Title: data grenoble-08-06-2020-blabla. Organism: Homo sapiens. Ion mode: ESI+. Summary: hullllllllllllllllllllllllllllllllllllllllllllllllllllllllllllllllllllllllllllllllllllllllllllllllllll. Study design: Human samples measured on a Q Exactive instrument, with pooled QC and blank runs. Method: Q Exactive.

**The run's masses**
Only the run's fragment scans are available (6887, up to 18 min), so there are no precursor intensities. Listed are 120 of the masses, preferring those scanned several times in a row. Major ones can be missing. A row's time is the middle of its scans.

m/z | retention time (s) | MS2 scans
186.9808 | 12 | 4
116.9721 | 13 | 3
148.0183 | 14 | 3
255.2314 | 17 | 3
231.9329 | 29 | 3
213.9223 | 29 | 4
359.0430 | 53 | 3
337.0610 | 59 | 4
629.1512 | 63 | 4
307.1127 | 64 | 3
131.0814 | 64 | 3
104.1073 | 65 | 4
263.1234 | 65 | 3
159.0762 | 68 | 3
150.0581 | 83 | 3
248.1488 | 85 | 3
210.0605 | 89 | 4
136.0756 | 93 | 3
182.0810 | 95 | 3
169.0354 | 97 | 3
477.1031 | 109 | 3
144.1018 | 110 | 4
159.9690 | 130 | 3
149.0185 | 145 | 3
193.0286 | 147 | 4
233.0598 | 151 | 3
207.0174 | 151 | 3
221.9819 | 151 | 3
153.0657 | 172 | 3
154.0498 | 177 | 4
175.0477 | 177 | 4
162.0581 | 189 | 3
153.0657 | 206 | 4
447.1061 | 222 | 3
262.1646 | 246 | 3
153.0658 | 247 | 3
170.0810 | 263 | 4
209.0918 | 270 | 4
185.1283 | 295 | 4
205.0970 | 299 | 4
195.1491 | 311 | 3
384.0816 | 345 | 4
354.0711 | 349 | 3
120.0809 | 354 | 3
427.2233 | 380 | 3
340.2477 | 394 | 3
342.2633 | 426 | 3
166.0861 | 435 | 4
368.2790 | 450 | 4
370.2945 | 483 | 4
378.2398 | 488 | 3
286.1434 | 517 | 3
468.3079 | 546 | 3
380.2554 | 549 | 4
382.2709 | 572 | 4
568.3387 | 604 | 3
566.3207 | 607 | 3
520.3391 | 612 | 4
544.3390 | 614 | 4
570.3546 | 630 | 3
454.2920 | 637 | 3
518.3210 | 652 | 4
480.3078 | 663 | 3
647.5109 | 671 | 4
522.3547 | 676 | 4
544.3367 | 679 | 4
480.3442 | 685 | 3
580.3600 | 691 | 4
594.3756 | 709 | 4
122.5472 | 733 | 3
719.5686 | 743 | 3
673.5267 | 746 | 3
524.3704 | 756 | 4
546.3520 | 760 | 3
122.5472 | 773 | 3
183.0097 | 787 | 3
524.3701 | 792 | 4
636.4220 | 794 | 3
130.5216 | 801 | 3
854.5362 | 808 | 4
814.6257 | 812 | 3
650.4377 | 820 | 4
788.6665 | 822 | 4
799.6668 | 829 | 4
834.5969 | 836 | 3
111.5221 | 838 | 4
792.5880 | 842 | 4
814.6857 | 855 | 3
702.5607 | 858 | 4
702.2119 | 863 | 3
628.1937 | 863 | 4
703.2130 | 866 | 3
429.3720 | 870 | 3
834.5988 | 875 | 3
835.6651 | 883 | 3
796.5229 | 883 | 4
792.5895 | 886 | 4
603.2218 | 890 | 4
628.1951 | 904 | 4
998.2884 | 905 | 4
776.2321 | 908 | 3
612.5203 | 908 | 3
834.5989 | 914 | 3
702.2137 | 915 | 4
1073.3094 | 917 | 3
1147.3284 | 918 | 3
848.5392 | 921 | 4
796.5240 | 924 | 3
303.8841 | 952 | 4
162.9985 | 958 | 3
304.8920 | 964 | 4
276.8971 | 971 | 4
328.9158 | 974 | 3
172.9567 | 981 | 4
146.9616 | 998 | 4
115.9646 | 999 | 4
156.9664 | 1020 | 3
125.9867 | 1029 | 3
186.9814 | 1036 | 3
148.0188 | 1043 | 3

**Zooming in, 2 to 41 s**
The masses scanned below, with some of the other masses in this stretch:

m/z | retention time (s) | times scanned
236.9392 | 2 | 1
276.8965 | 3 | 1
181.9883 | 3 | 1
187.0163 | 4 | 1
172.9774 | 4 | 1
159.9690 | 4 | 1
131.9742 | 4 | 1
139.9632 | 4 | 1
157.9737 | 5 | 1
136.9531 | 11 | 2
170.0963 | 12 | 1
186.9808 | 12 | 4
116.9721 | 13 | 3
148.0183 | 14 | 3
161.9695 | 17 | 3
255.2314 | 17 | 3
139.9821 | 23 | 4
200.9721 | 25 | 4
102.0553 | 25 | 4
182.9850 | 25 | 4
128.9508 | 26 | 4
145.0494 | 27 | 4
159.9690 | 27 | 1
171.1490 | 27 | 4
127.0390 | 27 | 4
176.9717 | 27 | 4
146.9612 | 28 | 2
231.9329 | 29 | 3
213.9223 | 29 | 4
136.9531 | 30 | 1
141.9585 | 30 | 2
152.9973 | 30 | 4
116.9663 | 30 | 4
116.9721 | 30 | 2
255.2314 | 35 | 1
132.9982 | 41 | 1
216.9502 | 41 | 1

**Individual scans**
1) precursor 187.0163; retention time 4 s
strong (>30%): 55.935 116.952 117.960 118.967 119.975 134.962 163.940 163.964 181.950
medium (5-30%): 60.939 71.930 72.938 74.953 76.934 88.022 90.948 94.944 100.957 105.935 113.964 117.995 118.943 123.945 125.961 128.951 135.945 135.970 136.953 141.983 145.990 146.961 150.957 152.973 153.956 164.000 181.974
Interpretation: Likely inorganic or metal-containing ion. Estimated probability 0.65.

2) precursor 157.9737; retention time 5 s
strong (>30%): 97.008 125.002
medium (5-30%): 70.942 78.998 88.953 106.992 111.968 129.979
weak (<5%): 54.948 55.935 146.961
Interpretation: Mass differences fit CO to 129.979, CH2O2 to 111.968. No confident formula. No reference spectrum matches.

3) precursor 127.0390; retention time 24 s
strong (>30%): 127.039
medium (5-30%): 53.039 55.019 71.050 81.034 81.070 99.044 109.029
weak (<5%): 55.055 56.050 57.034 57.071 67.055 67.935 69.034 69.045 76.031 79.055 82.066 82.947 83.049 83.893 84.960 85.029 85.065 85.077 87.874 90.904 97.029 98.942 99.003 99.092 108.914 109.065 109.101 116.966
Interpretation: The ion is C6H7O3+. Estimated probability 1.00.
Assigned peaks: 53.039: C4H5+ (loss of C2H2O3) | 55.019: C3H3O+ (loss of C3H4O2) | 55.055: C4H7+ (loss of C2O3) | 57.034: C3H5O+ (loss of C3H2O2) | 69.034: C4H5O+ (loss of C2H2O2) | 71.050: C4H7O+ (loss of C2O2) | 81.034: C5H5O+ (loss of CH2O2) | 83.049: C5H7O+ (loss of CO2) | 85.029: C4H5O2+ (loss of C2H2O) | 97.029: C5H5O2+ (loss of CH2O) | 99.044: C5H7O2+ (loss of CO) | 109.029: C6H5O2+ (loss of H2O) | 127.039: precursor

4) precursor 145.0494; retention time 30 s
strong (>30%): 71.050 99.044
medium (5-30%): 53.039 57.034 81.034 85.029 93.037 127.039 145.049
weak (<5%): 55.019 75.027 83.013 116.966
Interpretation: The ion is C6H9O4+. Estimated probability 1.00.
Assigned peaks: 53.039: C4H5+ (loss of C2H4O4) | 55.019: C3H3O+ (loss of C3H6O3) | 57.034: C3H5O+ (loss of C3H4O3) | 71.050: C4H7O+ (loss of C2H2O3) | 81.034: C5H5O+ (loss of CH2O2 + H2O) | 85.029: C4H5O2+ (loss of C2H4O2) | 99.044: C5H7O2+ (loss of CH2O2) | 127.039: C6H7O3+ (loss of H2O) | 145.049: precursor

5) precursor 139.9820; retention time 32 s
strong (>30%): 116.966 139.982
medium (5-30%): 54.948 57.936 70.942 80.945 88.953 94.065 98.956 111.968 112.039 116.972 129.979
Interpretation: Likely inorganic or metal-containing ion. Estimated probability 0.80.

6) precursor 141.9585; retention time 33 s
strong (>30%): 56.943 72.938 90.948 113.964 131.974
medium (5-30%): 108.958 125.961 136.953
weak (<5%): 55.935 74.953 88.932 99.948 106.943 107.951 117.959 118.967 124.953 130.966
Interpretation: Likely inorganic or metal-containing ion. Estimated probability 0.80.

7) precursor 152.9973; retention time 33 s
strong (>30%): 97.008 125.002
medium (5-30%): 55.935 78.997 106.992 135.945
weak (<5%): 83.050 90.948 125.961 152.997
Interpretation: Likely metal adduct ion. Estimated probability 0.77.

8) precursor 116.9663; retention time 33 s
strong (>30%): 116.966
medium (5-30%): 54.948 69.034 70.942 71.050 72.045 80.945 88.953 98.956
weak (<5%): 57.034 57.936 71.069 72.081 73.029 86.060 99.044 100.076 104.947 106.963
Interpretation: Mass differences fit H2O to 98.956, 2 H2O to 80.945. No confident formula. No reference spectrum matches.

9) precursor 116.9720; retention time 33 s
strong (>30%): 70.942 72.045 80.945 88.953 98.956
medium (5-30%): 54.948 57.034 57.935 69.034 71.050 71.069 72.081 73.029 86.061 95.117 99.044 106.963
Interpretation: Likely inorganic or metal-containing ion. This scan alone may not settle the call. Estimated probability 0.78.

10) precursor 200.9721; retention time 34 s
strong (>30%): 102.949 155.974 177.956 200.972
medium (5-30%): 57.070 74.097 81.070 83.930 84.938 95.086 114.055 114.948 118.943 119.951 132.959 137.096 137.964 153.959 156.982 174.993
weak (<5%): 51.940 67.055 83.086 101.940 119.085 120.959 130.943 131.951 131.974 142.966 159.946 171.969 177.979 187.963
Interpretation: Likely inorganic or metal-containing ion. Estimated probability 0.80.

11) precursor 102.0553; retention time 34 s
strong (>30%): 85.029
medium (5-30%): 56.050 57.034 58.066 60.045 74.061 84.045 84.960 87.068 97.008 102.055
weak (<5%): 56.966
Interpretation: Likely formula C4H7NO2 ([M+H]+, ion C4H8NO2+). Estimated probability 0.74.
Candidates for C4H7NO2 [M+H]+, with the chance of each: 0.26 Acetoacetamide, CC(=O)CC(N)=O | 0.74 other
Assigned peaks: 56.050: C3H6N+ (loss of CH2O2) | 57.034: C3H5O+ (loss of CH3NO) | 58.066: C3H8N+ (loss of CO2) | 60.045: C2H6NO+ (loss of C2H2O) | 74.061: C3H8NO+ (loss of CO) | 84.045: C4H6NO+ (loss of H2O) | 85.029: C4H5O2+ (loss of NH3) | 102.055: precursor

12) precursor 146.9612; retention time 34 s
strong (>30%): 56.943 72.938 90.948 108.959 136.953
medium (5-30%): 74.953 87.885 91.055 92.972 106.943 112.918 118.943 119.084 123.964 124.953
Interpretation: Likely inorganic or metal-containing ion. Estimated probability 0.80.

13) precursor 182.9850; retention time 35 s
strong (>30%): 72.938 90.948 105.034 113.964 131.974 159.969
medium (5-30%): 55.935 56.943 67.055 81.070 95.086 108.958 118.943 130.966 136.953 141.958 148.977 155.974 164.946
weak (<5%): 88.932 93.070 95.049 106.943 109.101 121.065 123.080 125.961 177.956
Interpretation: Likely inorganic or metal-containing ion. This scan alone may not settle the call. Estimated probability 0.78.

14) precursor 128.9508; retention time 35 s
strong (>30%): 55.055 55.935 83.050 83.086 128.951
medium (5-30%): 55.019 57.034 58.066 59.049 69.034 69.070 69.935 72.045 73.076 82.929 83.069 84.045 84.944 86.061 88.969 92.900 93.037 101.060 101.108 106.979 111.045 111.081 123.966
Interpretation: Best ion formula, uncertain: C2H3Cl2O2+. This spectrum alone may not be enough to confirm it.

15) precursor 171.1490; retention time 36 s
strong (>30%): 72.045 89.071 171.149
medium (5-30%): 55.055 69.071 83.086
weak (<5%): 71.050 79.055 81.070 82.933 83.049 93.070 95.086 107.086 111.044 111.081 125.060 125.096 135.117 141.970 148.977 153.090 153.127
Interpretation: Likely formula C9H18N2O ([M+H]+, ion C9H19N2O+). Estimated probability 0.89.
Candidates for C9H18N2O [M+H]+, with the chance of each: 0.48 3-Cyclohexyl-1,1-dimethylurea, CN(C)C(=O)NC1CCCCC1 | 0.52 other
Assigned peaks: 55.055: C4H7+ | 69.071: C5H9+ | 72.045: C3H6NO+ (loss of C6H13N) | 79.055: C6H7+ | 83.086: C6H11+ (loss of C3H8N2O) | 89.071: C3H9N2O+ (loss of C6H10) | 107.086: C8H11+ | 125.096: C8H13O+ (loss of CH6N2) | 171.149: precursor

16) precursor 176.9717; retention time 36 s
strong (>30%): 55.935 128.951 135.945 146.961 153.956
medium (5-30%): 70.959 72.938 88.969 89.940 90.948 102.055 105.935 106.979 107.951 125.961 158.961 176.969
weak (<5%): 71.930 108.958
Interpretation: Likely inorganic or metal-containing ion. Estimated probability 0.80.

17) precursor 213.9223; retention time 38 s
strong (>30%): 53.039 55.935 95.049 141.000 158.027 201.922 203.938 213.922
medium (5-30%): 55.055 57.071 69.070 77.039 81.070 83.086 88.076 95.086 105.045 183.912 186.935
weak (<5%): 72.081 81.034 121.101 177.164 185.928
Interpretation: Likely inorganic or metal-containing ion. This scan alone may not settle the call. Estimated probability 0.78.

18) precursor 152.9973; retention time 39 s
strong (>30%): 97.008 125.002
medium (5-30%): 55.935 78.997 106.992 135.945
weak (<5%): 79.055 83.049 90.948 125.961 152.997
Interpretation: Likely metal adduct ion. Estimated probability 0.77.

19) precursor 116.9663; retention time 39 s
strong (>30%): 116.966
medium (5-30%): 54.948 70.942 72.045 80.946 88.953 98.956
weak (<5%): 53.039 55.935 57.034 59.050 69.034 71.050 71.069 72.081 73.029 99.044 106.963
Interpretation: Mass differences fit H2O to 98.956, 2 H2O to 80.946. No confident formula. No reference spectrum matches.

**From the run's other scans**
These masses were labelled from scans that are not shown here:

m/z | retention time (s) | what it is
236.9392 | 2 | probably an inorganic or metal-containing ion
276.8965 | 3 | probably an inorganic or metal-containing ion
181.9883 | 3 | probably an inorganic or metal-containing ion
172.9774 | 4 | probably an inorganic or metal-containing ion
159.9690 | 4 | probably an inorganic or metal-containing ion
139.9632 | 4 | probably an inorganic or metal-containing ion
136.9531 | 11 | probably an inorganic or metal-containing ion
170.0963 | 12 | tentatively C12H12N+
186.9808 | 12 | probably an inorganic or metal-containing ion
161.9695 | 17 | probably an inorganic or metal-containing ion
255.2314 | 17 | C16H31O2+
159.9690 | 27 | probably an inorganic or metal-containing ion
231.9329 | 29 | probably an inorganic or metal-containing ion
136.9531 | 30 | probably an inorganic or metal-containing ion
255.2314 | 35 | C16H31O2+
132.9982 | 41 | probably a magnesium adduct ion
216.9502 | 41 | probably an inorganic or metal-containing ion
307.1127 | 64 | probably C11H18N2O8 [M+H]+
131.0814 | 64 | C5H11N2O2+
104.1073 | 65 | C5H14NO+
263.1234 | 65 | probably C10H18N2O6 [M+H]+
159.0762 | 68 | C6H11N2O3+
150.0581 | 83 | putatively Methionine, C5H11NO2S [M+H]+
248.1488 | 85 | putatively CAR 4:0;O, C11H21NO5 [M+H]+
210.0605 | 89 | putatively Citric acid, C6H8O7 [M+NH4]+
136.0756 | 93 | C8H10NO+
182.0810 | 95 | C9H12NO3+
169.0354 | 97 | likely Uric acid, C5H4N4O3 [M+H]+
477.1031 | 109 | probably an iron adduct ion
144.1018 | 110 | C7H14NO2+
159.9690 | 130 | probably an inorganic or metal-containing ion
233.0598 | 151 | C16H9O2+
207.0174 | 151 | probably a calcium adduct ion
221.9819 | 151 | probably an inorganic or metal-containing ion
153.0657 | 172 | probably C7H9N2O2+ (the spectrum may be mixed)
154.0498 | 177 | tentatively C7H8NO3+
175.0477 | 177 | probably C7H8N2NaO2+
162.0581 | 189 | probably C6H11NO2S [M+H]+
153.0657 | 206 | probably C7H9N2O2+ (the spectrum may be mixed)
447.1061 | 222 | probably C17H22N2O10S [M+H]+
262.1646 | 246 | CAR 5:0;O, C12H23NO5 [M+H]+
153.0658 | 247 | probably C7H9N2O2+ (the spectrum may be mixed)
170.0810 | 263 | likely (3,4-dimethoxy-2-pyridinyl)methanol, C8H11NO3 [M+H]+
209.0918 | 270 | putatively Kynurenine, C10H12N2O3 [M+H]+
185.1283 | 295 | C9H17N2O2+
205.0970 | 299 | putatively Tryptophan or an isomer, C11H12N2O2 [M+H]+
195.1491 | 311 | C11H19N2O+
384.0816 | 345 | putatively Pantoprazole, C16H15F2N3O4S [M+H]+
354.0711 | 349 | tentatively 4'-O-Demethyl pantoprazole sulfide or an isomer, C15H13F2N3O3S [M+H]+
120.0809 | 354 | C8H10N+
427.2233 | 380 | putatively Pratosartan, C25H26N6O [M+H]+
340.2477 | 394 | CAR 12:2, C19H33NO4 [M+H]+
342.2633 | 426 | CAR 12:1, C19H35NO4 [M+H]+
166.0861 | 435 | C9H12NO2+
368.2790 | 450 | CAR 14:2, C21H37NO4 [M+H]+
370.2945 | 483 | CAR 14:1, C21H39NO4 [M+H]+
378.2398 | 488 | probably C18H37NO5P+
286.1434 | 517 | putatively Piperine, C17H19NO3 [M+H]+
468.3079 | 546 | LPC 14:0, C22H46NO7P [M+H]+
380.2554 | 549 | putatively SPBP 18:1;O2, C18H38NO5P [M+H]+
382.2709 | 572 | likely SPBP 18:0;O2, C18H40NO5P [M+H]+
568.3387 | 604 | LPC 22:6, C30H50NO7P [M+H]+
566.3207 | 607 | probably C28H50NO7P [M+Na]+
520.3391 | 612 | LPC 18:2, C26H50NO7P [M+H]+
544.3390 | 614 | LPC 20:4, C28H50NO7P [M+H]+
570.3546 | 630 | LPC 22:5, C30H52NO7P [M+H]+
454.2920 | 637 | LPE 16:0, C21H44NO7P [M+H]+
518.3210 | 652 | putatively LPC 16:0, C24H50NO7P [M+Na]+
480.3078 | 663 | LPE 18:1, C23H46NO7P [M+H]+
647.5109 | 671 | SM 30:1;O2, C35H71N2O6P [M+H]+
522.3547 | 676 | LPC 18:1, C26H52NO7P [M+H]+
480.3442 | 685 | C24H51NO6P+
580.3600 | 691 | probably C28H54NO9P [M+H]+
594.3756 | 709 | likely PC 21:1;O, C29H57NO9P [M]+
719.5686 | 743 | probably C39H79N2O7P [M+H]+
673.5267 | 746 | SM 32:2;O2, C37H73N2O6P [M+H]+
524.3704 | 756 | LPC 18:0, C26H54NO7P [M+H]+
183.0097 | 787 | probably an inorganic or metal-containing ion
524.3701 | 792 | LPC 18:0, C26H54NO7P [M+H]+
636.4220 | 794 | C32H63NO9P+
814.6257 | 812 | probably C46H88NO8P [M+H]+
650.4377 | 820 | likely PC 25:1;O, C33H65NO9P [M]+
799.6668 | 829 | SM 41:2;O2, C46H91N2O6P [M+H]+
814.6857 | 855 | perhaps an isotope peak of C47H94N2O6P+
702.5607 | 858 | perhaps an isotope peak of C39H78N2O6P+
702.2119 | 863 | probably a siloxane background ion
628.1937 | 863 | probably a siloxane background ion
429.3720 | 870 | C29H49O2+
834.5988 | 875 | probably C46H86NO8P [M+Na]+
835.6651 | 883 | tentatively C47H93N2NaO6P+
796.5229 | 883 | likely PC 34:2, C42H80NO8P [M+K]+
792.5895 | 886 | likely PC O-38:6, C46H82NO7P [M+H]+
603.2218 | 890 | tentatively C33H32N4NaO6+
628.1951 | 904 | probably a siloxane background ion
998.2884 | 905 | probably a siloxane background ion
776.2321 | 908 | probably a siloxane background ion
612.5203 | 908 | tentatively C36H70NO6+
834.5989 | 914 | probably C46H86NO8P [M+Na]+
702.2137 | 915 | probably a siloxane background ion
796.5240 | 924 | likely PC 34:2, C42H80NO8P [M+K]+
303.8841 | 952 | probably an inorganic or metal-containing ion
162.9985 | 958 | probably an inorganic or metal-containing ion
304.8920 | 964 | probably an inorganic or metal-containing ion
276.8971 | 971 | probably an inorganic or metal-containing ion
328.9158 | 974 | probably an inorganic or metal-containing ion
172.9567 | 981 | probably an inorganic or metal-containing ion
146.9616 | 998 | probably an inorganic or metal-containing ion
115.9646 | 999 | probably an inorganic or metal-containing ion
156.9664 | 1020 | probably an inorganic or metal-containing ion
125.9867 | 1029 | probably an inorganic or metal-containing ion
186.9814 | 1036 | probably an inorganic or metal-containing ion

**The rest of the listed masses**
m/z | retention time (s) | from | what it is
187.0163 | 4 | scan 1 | probably an inorganic or metal-containing ion
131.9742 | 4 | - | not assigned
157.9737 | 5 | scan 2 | not assigned
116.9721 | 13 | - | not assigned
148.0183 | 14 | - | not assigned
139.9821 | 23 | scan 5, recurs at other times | probably an inorganic or metal-containing ion (perhaps background, or a peak's tail)
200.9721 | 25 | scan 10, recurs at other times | probably an inorganic or metal-containing ion (perhaps background, or a peak's tail)
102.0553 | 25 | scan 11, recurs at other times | probably C4H7NO2 [M+H]+ (perhaps background, or a peak's tail)
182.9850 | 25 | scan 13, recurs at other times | probably an inorganic or metal-containing ion (perhaps background, or a peak's tail)
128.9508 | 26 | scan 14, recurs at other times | tentatively C2H3Cl2O2+ (perhaps background, or a peak's tail)
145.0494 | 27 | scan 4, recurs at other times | C6H9O4+ (perhaps background, or a peak's tail)
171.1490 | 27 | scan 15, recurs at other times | probably C9H18N2O [M+H]+ (perhaps background, or a peak's tail)
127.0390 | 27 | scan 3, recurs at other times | C6H7O3+ (perhaps background, or a peak's tail)
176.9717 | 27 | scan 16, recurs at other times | probably an inorganic or metal-containing ion (perhaps background, or a peak's tail)
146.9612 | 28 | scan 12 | probably an inorganic or metal-containing ion
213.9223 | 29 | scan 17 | probably an inorganic or metal-containing ion
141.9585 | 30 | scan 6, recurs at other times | probably an inorganic or metal-containing ion (perhaps background, or a peak's tail)
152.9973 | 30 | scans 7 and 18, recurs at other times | probably a metal adduct ion (perhaps background, or a peak's tail)
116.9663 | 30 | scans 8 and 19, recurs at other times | not assigned (perhaps background, or a peak's tail)
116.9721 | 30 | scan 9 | probably an inorganic or metal-containing ion
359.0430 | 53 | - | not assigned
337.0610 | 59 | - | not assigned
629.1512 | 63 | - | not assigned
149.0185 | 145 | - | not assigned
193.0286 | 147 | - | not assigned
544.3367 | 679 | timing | probably [M+Na]+ of the molecule that gives 522.3547 (LPC 18:1)
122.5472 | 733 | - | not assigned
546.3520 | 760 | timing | probably [M+Na]+ of the molecule that gives 524.3704 (LPC 18:0)
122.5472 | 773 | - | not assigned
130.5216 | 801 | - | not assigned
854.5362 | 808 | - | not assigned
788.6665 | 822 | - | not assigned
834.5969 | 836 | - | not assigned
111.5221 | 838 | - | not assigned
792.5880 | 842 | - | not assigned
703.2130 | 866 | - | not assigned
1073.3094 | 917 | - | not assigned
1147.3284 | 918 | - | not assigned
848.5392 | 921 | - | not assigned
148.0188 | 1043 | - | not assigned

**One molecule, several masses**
- At 676 s, 2 masses probably come from one molecule, LPC 18:1 (C26H52NO7P): 522.3547 [M+H]+ and 544.3367 [M+Na]+.
- At 756 s, 2 masses probably come from one molecule, LPC 18:0 (C26H54NO7P): 524.3704 [M+H]+ and 546.3520 [M+Na]+.